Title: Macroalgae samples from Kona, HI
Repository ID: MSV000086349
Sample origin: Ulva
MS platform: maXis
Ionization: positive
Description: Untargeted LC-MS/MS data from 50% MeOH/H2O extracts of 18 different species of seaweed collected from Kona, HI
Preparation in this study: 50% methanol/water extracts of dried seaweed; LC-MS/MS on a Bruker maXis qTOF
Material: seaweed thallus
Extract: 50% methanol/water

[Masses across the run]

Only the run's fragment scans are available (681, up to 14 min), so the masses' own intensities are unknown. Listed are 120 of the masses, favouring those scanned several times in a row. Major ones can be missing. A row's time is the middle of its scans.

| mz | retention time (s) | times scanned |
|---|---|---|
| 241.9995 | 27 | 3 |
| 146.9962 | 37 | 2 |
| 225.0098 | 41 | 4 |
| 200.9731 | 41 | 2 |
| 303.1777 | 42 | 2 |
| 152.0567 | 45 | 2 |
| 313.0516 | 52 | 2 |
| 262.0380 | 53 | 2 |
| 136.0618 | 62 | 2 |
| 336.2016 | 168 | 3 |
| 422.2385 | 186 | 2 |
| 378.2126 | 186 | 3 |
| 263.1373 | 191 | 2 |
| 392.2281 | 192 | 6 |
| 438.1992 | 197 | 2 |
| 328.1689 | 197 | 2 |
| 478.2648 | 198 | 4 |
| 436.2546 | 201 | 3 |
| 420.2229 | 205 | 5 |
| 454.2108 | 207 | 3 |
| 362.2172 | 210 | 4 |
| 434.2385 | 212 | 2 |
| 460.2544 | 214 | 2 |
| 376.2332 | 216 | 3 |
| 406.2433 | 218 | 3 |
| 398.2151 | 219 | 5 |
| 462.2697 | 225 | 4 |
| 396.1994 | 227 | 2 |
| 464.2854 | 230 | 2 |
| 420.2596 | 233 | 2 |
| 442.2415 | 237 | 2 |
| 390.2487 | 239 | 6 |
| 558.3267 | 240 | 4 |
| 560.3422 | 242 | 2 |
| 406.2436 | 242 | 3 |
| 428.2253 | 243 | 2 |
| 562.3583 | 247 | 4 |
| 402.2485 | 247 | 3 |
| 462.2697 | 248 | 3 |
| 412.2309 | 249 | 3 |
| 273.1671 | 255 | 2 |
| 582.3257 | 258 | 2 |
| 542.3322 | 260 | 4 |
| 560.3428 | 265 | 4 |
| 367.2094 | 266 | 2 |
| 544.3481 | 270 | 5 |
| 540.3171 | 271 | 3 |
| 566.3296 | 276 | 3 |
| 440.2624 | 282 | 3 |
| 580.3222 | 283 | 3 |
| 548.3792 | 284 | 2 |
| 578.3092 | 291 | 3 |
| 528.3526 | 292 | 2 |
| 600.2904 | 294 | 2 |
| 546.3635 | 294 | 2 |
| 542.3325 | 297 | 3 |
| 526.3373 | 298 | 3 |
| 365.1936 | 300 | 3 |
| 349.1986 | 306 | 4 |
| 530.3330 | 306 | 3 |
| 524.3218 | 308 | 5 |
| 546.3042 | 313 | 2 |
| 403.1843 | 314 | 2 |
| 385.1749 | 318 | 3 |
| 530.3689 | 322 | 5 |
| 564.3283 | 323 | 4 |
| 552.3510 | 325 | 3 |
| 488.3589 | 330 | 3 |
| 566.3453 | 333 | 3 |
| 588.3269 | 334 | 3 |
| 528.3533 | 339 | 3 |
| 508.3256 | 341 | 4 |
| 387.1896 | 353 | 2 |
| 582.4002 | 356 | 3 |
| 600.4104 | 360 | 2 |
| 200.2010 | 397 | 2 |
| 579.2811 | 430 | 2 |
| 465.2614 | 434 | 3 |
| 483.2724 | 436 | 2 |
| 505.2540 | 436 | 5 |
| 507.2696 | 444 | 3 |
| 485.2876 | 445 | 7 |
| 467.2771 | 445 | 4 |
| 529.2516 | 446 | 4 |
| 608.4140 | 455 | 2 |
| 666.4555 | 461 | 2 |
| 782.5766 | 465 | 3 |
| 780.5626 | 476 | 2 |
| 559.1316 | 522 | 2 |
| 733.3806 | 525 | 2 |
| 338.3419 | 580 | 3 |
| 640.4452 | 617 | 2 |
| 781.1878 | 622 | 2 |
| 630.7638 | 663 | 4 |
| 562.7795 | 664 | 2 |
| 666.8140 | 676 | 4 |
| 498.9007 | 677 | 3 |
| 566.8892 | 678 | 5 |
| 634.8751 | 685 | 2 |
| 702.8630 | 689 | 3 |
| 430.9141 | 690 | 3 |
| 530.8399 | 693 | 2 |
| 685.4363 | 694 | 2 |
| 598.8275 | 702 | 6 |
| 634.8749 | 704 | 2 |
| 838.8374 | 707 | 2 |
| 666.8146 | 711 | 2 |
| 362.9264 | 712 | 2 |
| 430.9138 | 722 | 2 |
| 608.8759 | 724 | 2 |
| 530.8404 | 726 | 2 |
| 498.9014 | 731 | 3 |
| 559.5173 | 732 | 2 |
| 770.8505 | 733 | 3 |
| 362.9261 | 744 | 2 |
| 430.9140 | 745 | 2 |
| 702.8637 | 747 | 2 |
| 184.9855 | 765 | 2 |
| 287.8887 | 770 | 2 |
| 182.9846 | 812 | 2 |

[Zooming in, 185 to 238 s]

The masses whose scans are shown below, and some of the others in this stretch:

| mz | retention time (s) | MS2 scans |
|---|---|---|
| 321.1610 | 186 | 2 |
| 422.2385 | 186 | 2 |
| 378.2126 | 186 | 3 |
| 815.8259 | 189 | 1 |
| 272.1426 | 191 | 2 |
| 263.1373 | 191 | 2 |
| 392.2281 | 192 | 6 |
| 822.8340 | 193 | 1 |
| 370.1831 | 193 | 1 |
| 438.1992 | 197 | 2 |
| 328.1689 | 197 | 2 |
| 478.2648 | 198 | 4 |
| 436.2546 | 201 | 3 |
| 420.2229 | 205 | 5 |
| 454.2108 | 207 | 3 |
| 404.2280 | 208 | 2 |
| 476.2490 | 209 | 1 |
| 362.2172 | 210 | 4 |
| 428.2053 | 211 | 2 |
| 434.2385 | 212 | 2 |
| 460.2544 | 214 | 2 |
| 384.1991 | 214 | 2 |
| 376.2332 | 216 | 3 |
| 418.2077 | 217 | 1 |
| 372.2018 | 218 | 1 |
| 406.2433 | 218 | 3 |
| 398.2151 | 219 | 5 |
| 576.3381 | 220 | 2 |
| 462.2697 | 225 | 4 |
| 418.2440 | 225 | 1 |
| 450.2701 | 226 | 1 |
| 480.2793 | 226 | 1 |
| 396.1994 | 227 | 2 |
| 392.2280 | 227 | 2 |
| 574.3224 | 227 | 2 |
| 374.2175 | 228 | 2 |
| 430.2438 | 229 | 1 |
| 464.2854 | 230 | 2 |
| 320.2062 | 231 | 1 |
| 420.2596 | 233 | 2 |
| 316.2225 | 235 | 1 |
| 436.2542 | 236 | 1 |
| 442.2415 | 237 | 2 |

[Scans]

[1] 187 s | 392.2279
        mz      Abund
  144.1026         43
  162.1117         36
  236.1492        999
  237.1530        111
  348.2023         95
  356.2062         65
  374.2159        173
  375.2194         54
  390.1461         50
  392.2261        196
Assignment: Level 4: C18H33NO8 | [M+H]+.
Peaks: 392.2261: C18H34NO8+ precursor | 374.2159: C18H32NO7+ (loss of H2O) | 356.2062: C18H30NO6+ (loss of 2 H2O) | 348.2023: C16H30NO7+ (loss of C2H4O) | 144.1026: C7H14NO2+

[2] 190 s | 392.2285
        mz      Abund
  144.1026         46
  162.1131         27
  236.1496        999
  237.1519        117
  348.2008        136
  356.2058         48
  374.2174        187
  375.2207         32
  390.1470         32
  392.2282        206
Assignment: Level 4: C18H33NO8 | [M+H]+.
Peaks: 392.2282: C18H34NO8+ precursor | 374.2174: C18H32NO7+ (loss of H2O) | 356.2058: C18H30NO6+ (loss of 2 H2O) | 348.2008: C16H30NO7+ (loss of C2H4O) | 144.1026: C7H14NO2+

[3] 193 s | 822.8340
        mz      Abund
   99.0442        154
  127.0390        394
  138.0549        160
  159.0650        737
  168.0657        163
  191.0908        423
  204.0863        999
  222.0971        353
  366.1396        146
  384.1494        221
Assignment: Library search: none. No confident formula. Small ions: 168.0657 C8H10NO3+, 138.0549 C7H8NO2+, 127.0390 C6H7O3+, 99.0442 C5H7O2+.

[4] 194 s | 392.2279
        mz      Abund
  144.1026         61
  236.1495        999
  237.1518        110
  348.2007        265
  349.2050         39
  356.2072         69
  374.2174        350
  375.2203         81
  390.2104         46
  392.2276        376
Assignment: Level 4: C18H33NO8 | [M+H]+.
Peaks: 392.2276: C18H34NO8+ precursor | 374.2174: C18H32NO7+ (loss of H2O) | 356.2072: C18H30NO6+ (loss of 2 H2O) | 348.2007: C16H30NO7+ (loss of C2H4O) | 144.1026: C7H14NO2+

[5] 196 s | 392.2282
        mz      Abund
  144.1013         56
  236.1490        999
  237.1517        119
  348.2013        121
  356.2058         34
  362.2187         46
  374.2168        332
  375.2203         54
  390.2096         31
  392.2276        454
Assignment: C18H34NO8+ fits the precursor's mass; [M+H]+ of C18H33NO8. Structure not assigned.
Peaks: 392.2276: C18H34NO8+ precursor | 374.2168: C18H32NO7+ (loss of H2O) | 362.2187: C17H32NO7+ (loss of CH2O) | 348.2013: C16H30NO7+ (loss of C2H4O) | 144.1013: C7H14NO2+

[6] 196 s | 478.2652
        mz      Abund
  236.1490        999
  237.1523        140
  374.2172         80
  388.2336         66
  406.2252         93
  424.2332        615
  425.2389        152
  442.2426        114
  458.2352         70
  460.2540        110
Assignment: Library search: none. No confident formula. Neutral losses: H2O to 460.2540, 2 H2O to 442.2426, 3 H2O to 424.2332.

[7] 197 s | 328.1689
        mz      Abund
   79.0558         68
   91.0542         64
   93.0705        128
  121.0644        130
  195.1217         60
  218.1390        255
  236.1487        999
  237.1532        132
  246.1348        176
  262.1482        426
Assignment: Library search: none. No confident formula. Small ions: 93.0705 C7H9+, 91.0542 C7H7+.

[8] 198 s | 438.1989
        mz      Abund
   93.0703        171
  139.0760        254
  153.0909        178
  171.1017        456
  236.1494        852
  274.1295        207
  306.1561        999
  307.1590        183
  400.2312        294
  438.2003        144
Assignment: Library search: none. No confident formula. Neutral losses: C5H8O4 to 306.1561. Small ions: 171.1017 C9H15O3+, 139.0760 C8H11O2+, 93.0703 C7H9+.

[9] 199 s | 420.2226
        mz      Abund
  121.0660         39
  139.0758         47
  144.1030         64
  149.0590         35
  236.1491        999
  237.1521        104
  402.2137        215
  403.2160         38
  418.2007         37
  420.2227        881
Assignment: Formula C19H33NO9 ([M+H]+), rings plus double bonds: 4. No structure assigned.
Peaks: 420.2227: C19H34NO9+ precursor | 402.2137: C19H32NO8+ (loss of H2O) | 139.0758: C8H11O2+

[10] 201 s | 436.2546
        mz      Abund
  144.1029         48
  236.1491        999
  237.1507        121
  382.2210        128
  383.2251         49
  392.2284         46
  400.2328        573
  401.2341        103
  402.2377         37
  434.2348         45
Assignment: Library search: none. Ranked ion formulas (unconfirmed): C20H38NO9+, score 0.90. The first would be C20H37NO9 as [M+H]+. Assuming C20H38NO9+: assigned ions: 400.2328 C20H34NO7+, 392.2284 C18H34NO8+, 382.2210 C20H32NO6+. Neutral losses: 2 H2O to 400.2328.

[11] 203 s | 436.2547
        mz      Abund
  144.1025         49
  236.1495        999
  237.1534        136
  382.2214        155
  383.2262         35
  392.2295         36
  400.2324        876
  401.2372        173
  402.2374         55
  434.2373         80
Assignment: Formula only (level 4): ion C20H38NO9+; adduct uncertain.
Peaks: 400.2324: C20H34NO7+ (loss of 2 H2O) | 382.2214: C20H32NO6+ (loss of 3 H2O) | 144.1025: C7H14NO2+

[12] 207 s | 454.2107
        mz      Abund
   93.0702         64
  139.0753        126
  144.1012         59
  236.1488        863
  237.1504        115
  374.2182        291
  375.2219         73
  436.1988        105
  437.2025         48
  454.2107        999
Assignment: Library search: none. No confident formula. Neutral losses: H2O to 436.1988. Small ions: 93.0702 C7H9+.

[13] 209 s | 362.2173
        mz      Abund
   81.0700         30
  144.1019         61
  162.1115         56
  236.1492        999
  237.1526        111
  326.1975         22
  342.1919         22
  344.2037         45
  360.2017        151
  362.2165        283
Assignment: Formula only (level 4): C17H31NO7, [M+H]+.
Peaks: 362.2165: C17H32NO7+ precursor | 162.1115: C7H16NO3+ | 144.1019: C7H14NO2+

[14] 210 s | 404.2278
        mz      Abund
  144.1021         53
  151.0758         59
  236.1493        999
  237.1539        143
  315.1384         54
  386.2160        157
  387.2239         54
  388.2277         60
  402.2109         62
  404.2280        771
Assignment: Level 4: C19H33NO8 | [M+H]+.
Peaks: 404.2280: C19H34NO8+ precursor | 386.2160: C19H32NO7+ (loss of H2O) | 151.0758: C9H11O2+ | 144.1021: C7H14NO2+

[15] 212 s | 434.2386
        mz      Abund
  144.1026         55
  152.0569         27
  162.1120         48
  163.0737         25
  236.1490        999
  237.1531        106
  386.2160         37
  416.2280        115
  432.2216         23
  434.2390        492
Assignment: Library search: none. No confident formula. Neutral losses: H2O to 416.2280. Small ions: 144.1026 C7H14NO2+.

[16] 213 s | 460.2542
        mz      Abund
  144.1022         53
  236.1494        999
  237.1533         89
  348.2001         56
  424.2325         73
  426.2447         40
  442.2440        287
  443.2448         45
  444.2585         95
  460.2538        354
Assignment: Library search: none. No confident formula. Neutral losses: H2O to 442.2440. Small ions: 144.1022 C7H14NO2+.

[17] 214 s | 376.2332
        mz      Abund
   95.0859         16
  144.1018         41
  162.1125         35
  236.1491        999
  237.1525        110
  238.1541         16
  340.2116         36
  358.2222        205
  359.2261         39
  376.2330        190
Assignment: Tentatively the lipid LDGTS 8:1;O (C18H33NO7, [M+H]+). Estimated probability 0.66.
Peaks: 376.2330: C18H34NO7+ precursor | 358.2222: C18H32NO6+ (loss of H2O) | 144.1018: C7H14NO2+

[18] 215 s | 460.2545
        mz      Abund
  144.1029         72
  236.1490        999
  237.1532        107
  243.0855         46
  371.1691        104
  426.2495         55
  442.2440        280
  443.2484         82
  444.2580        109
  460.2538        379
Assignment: C22H38NO9+ fits the precursor's mass; [M+H]+ of C22H37NO9. Structure not assigned.
Peaks: 460.2538: C22H38NO9+ precursor | 442.2440: C22H36NO8+ (loss of H2O) | 371.1691: C18H27O8+ (loss of C4H11NO) | 243.0855: C11H15O6+

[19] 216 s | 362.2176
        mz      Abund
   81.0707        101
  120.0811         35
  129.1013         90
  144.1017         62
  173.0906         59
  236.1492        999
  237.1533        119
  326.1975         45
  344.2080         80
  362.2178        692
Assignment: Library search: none. Ranked ion formulas (unconfirmed): C17H32NO7+, score 0.93. The first would be C17H31NO7 as [M+H]+. Assuming C17H32NO7+: assigned product ions: 344.2080 C17H30NO6+, 326.1975 C17H28NO5+, 144.1017 C7H14NO2+, 81.0707 C6H9+.

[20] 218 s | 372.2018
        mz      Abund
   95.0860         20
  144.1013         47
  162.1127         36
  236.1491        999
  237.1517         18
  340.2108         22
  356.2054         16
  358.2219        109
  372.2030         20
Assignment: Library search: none. Ranked ion formulas (unconfirmed): C18H30NO7+, score 0.78.

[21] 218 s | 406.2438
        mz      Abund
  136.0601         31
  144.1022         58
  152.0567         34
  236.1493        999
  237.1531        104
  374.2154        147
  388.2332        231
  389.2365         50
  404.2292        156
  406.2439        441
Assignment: Ion C19H36NO8+; neutral C19H35NO8, RDBE 3; structure open.
Peaks: 406.2439: C19H36NO8+ precursor | 388.2332: C19H34NO7+ (loss of H2O) | 144.1022: C7H14NO2+

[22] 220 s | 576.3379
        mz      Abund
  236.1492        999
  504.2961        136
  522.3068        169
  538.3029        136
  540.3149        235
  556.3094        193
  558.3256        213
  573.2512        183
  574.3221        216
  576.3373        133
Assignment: Formula C28H49NO11 ([M+H]+), rings plus double bonds: 5. No structure assigned.
Peaks: 576.3373: C28H50NO11+ precursor | 558.3256: C28H48NO10+ (loss of H2O) | 540.3149: C28H46NO9+ (loss of 2 H2O) | 522.3068: C28H44NO8+ (loss of 3 H2O) | 504.2961: C28H42NO7+

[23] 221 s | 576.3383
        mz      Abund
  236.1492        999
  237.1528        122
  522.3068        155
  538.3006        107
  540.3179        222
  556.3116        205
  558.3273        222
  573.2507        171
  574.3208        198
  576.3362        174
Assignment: Ion C28H50NO11+; neutral C28H49NO11, RDBE 5; structure open.
Peaks: 576.3362: C28H50NO11+ precursor | 558.3273: C28H48NO10+ (loss of H2O) | 540.3179: C28H46NO9+ (loss of 2 H2O) | 522.3068: C28H44NO8+ (loss of 3 H2O)

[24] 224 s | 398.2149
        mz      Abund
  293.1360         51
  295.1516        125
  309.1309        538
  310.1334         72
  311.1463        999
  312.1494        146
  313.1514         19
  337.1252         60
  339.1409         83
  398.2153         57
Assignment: Elutes with scan 17, and together they fit one molecule, C18H33NO7, as [M+H]+ there and [M+Na]+ here. Tentatively the lipid LDGTS 8:1;O (C18H33NO7, [M+Na]+). Another ion of the same compound would help confirm this. Estimated probability 0.58.
Peaks: 398.2153: C18H33NNaO7+ precursor | 339.1409: C15H24NaO7+ (loss of C3H9N) | 311.1463: C14H24NaO6+ (loss of C4H9NO) | 309.1309: C14H22NaO6+ (loss of C4H11NO) | 295.1516: C14H24NaO5+ | 293.1360: C14H22NaO5+

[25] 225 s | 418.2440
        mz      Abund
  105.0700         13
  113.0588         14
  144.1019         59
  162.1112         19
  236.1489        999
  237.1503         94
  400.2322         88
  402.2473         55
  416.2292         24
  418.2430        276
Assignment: Best ion formula, uncertain: C20H36NO8+. Estimated probability 0.59.
Peaks: 418.2430: C20H36NO8+ precursor | 400.2322: C20H34NO7+ (loss of H2O) | 144.1019: C7H14NO2+

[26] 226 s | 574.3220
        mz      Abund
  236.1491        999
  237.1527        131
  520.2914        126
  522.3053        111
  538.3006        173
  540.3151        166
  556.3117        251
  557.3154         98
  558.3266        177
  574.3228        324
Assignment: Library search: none. No confident formula. Neutral losses: H2O to 556.3117, 2 H2O to 538.3006, 3 H2O to 520.2914.

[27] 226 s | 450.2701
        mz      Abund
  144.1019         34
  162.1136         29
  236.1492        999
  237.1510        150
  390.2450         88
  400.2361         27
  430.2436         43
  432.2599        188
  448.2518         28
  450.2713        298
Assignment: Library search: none. No confident formula. Neutral losses: H2O to 432.2599.

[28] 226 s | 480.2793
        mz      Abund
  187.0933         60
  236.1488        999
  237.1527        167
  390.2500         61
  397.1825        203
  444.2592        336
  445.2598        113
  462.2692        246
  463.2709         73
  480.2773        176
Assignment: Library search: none. No confident formula. Neutral losses: H2O to 462.2692, 2 H2O to 444.2592.

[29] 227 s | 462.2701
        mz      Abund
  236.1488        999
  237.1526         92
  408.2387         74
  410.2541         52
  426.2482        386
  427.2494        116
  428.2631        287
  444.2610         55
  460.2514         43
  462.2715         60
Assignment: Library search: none. Ranked ion formulas (unconfirmed): C22H40NO9+, score 0.90. The first would be C22H39NO9 as [M+H]+. Assuming C22H40NO9+: fragments: 444.2610 C22H38NO8+, 426.2482 C22H36NO7+, 408.2387 C22H34NO6+. Neutral losses: 2 H2O to 426.2482.

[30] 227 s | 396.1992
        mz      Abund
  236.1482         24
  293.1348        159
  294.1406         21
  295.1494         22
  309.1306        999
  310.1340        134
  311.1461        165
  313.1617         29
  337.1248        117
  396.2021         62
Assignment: Ion C18H31NNaO7+, likely [M+Na]+ of C18H31NO7; structure open. Another ion of the same compound would help confirm this. Estimated probability 0.70.
Peaks: 396.2021: C18H31NNaO7+ precursor | 337.1248: C15H22NaO7+ (loss of C3H9N) | 311.1461: C14H24NaO6+ (loss of C4H7NO) | 309.1306: C14H22NaO6+ (loss of C4H9NO) | 293.1348: C14H22NaO5+

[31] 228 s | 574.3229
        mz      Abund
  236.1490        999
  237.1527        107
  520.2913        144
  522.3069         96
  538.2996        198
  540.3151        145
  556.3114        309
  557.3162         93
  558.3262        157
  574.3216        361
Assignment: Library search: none. No confident formula. Neutral losses: H2O to 556.3114, 3 H2O to 520.2913.

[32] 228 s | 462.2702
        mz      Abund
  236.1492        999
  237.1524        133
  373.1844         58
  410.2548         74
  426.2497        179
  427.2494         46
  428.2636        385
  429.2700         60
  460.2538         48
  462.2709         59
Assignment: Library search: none. Ranked ion formulas (unconfirmed): C22H40NO9+, score 0.87. The first would be C22H39NO9 as [M+H]+. Assuming C22H40NO9+: assigned ions: 426.2497 C22H36NO7+, 373.1844 C18H29O8+. Neutral losses: 2 H2O to 426.2497.

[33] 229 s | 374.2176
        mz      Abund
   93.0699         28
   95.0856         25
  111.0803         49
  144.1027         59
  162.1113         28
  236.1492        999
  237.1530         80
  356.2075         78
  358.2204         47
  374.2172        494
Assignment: Comes out with scan 30, and the two masses fit one molecule, C18H31NO7, as [M+Na]+ there and [M+H]+ here. So this ion is probably C18H32NO7+.
Peaks: 374.2172: C18H32NO7+ precursor | 356.2075: C18H30NO6+ (loss of H2O) | 144.1027: C7H14NO2+ | 111.0803: C7H11O+

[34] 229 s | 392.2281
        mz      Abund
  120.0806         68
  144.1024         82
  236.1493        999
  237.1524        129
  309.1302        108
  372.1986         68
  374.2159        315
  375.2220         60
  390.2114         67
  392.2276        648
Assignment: Best ion formula, uncertain: C18H34NO8+. Another ion of the same compound would help confirm this. Estimated probability 0.71.
Peaks: 392.2276: C18H34NO8+ precursor | 374.2159: C18H32NO7+ (loss of H2O) | 144.1024: C7H14NO2+ | 120.0806: C8H10N+

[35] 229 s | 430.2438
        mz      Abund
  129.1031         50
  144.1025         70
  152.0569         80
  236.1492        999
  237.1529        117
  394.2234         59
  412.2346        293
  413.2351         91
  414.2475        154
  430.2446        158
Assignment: Formula only (level 4): C21H35NO8, [M+H]+.
Peaks: 430.2446: C21H36NO8+ precursor | 412.2346: C21H34NO7+ (loss of H2O) | 394.2234: C21H32NO6+ (loss of 2 H2O) | 144.1025: C7H14NO2+

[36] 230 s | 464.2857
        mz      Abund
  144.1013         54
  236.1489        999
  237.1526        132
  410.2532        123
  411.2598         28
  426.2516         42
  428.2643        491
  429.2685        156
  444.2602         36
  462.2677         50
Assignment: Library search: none. No confident formula. Neutral losses: 2 H2O to 428.2643, 3 H2O to 410.2532.

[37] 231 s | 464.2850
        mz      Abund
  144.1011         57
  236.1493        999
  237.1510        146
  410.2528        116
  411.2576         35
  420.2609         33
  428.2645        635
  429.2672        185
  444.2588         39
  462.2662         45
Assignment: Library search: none. Ranked ion formulas (unconfirmed): C22H42NO9+, score 0.72. Assuming C22H42NO9+: fragment formulas: 428.2645 C22H38NO7+, 410.2528 C22H36NO6+. Neutral losses: 2 H2O to 428.2645, 3 H2O to 410.2528.

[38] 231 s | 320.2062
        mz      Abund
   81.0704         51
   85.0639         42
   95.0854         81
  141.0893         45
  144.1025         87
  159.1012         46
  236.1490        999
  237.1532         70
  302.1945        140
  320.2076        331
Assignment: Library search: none. Ranked ion formulas (unconfirmed): C15H30NO6+, score 0.92. The first would be C15H29NO6 as [M+H]+. Assuming C15H30NO6+: assigned ions: 159.1012 C8H15O3+, 144.1025 C7H14NO2+, 95.0854 C7H11+, 85.0639 C5H9O+, 81.0704 C6H9+. Neutral losses: H2O to 302.1945.

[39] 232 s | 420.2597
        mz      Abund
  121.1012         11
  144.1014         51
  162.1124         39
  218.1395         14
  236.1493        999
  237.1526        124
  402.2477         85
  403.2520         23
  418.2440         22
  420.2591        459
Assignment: Best ion formula, uncertain: C20H38NO8+. Estimated probability 0.58.
Peaks: 420.2591: C20H38NO8+ precursor | 402.2477: C20H36NO7+ (loss of H2O) | 144.1014: C7H14NO2+

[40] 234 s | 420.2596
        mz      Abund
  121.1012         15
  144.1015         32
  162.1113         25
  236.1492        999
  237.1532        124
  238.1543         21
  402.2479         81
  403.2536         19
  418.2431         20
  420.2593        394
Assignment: Best ion formula, uncertain: C20H38NO8+. Estimated probability 0.58.
Peaks: 420.2593: C20H38NO8+ precursor | 402.2479: C20H36NO7+ (loss of H2O)

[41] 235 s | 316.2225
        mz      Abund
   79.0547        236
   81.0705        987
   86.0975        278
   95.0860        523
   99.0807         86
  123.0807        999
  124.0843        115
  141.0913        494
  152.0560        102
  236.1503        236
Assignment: Ion C15H30N3O4+, likely [M+H]+ of C15H29N3O4; structure open. A better scan would help confirm this. Estimated probability 0.73.
Possible structures for C15H29N3O4 [M+H]+ (probability): Leu-Ala-Leu, CC(C)CC(N)C(=O)NC(C)C(=O)NC(CC(C)C)C(=O)O, p=0.10 | something else, p=0.90
Peaks: 141.0913: C8H13O2+ | 123.0807: C8H11O+ | 99.0807: C6H11O+ | 95.0860: C7H11+ | 81.0705: C6H9+ | 79.0547: C6H7+

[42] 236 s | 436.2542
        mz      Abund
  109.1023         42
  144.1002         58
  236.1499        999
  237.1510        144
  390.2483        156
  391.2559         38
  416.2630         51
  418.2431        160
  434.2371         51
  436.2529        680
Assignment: C20H38NO9+ fits the precursor's mass; [M+H]+ of C20H37NO9. Structure not assigned.
Peaks: 436.2529: C20H38NO9+ precursor | 418.2431: C20H36NO8+ (loss of H2O) | 390.2483: C19H36NO7+ (loss of CH2O2)

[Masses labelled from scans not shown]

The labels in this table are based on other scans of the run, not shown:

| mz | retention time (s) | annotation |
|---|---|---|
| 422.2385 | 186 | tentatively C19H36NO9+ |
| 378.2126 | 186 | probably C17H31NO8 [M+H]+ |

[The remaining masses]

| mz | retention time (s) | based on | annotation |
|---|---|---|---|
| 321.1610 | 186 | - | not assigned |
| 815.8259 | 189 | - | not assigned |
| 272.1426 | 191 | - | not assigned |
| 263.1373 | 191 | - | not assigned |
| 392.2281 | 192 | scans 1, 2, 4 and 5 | probably C18H33NO8 [M+H]+ |
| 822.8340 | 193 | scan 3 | not assigned |
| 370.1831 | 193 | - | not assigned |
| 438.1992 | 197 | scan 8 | not assigned |
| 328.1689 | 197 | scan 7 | not assigned |
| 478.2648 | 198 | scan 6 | not assigned |
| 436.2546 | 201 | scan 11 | C20H38NO9+ |
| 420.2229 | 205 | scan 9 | probably C19H33NO9 [M+H]+ |
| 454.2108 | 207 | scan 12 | not assigned |
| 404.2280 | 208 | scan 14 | probably C19H33NO8 [M+H]+ |
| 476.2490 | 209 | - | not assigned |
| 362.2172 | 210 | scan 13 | probably C17H31NO7 [M+H]+ |
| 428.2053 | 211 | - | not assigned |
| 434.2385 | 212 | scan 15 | not assigned |
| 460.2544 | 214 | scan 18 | probably C22H37NO9 [M+H]+ |
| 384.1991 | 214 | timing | probably [M+Na]+ of the molecule that gives 362.2172 (C17H31NO7) |
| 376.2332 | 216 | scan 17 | tentatively LDGTS 8:1;O, C18H33NO7 [M+H]+ |
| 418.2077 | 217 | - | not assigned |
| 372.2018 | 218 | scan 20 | not assigned |
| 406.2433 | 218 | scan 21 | C19H36NO8+ |
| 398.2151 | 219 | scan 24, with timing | probably [M+Na]+ of the molecule that gives 376.2332 (tentatively LDGTS 8:1;O) |
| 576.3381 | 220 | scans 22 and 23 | probably C28H49NO11 [M+H]+ |
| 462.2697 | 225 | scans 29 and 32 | not assigned |
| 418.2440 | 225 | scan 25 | tentatively C20H36NO8+ |
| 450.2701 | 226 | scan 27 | not assigned |
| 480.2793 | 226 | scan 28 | not assigned |
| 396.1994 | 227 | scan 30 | probably C18H31NO7 [M+Na]+ |
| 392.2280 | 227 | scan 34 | tentatively C18H34NO8+ |
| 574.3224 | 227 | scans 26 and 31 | not assigned |
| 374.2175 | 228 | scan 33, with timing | probably [M+H]+ of the molecule that gives 396.1994 (C18H31NO7) |
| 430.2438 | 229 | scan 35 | probably C21H35NO8 [M+H]+ |
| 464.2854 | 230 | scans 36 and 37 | not assigned |
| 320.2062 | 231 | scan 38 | not assigned |
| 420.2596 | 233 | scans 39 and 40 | tentatively C20H38NO8+ |
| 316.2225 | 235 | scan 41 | probably C15H29N3O4 [M+H]+ |
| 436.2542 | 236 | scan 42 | probably C20H37NO9 [M+H]+ |
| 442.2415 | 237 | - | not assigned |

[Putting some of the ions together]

- At 210 s, 2 masses probably come from one molecule, C17H31NO7: 362.2172 [M+H]+ and 384.1991 [M+Na]+.
- At 216 s, 2 masses probably come from one molecule, tentatively LDGTS 8:1;O (C18H33NO7): 376.2332 [M+H]+ and 398.2151 [M+Na]+.
- At 227 s, 2 masses probably come from one molecule, C18H31NO7: 396.1994 [M+Na]+ and 374.2175 [M+H]+.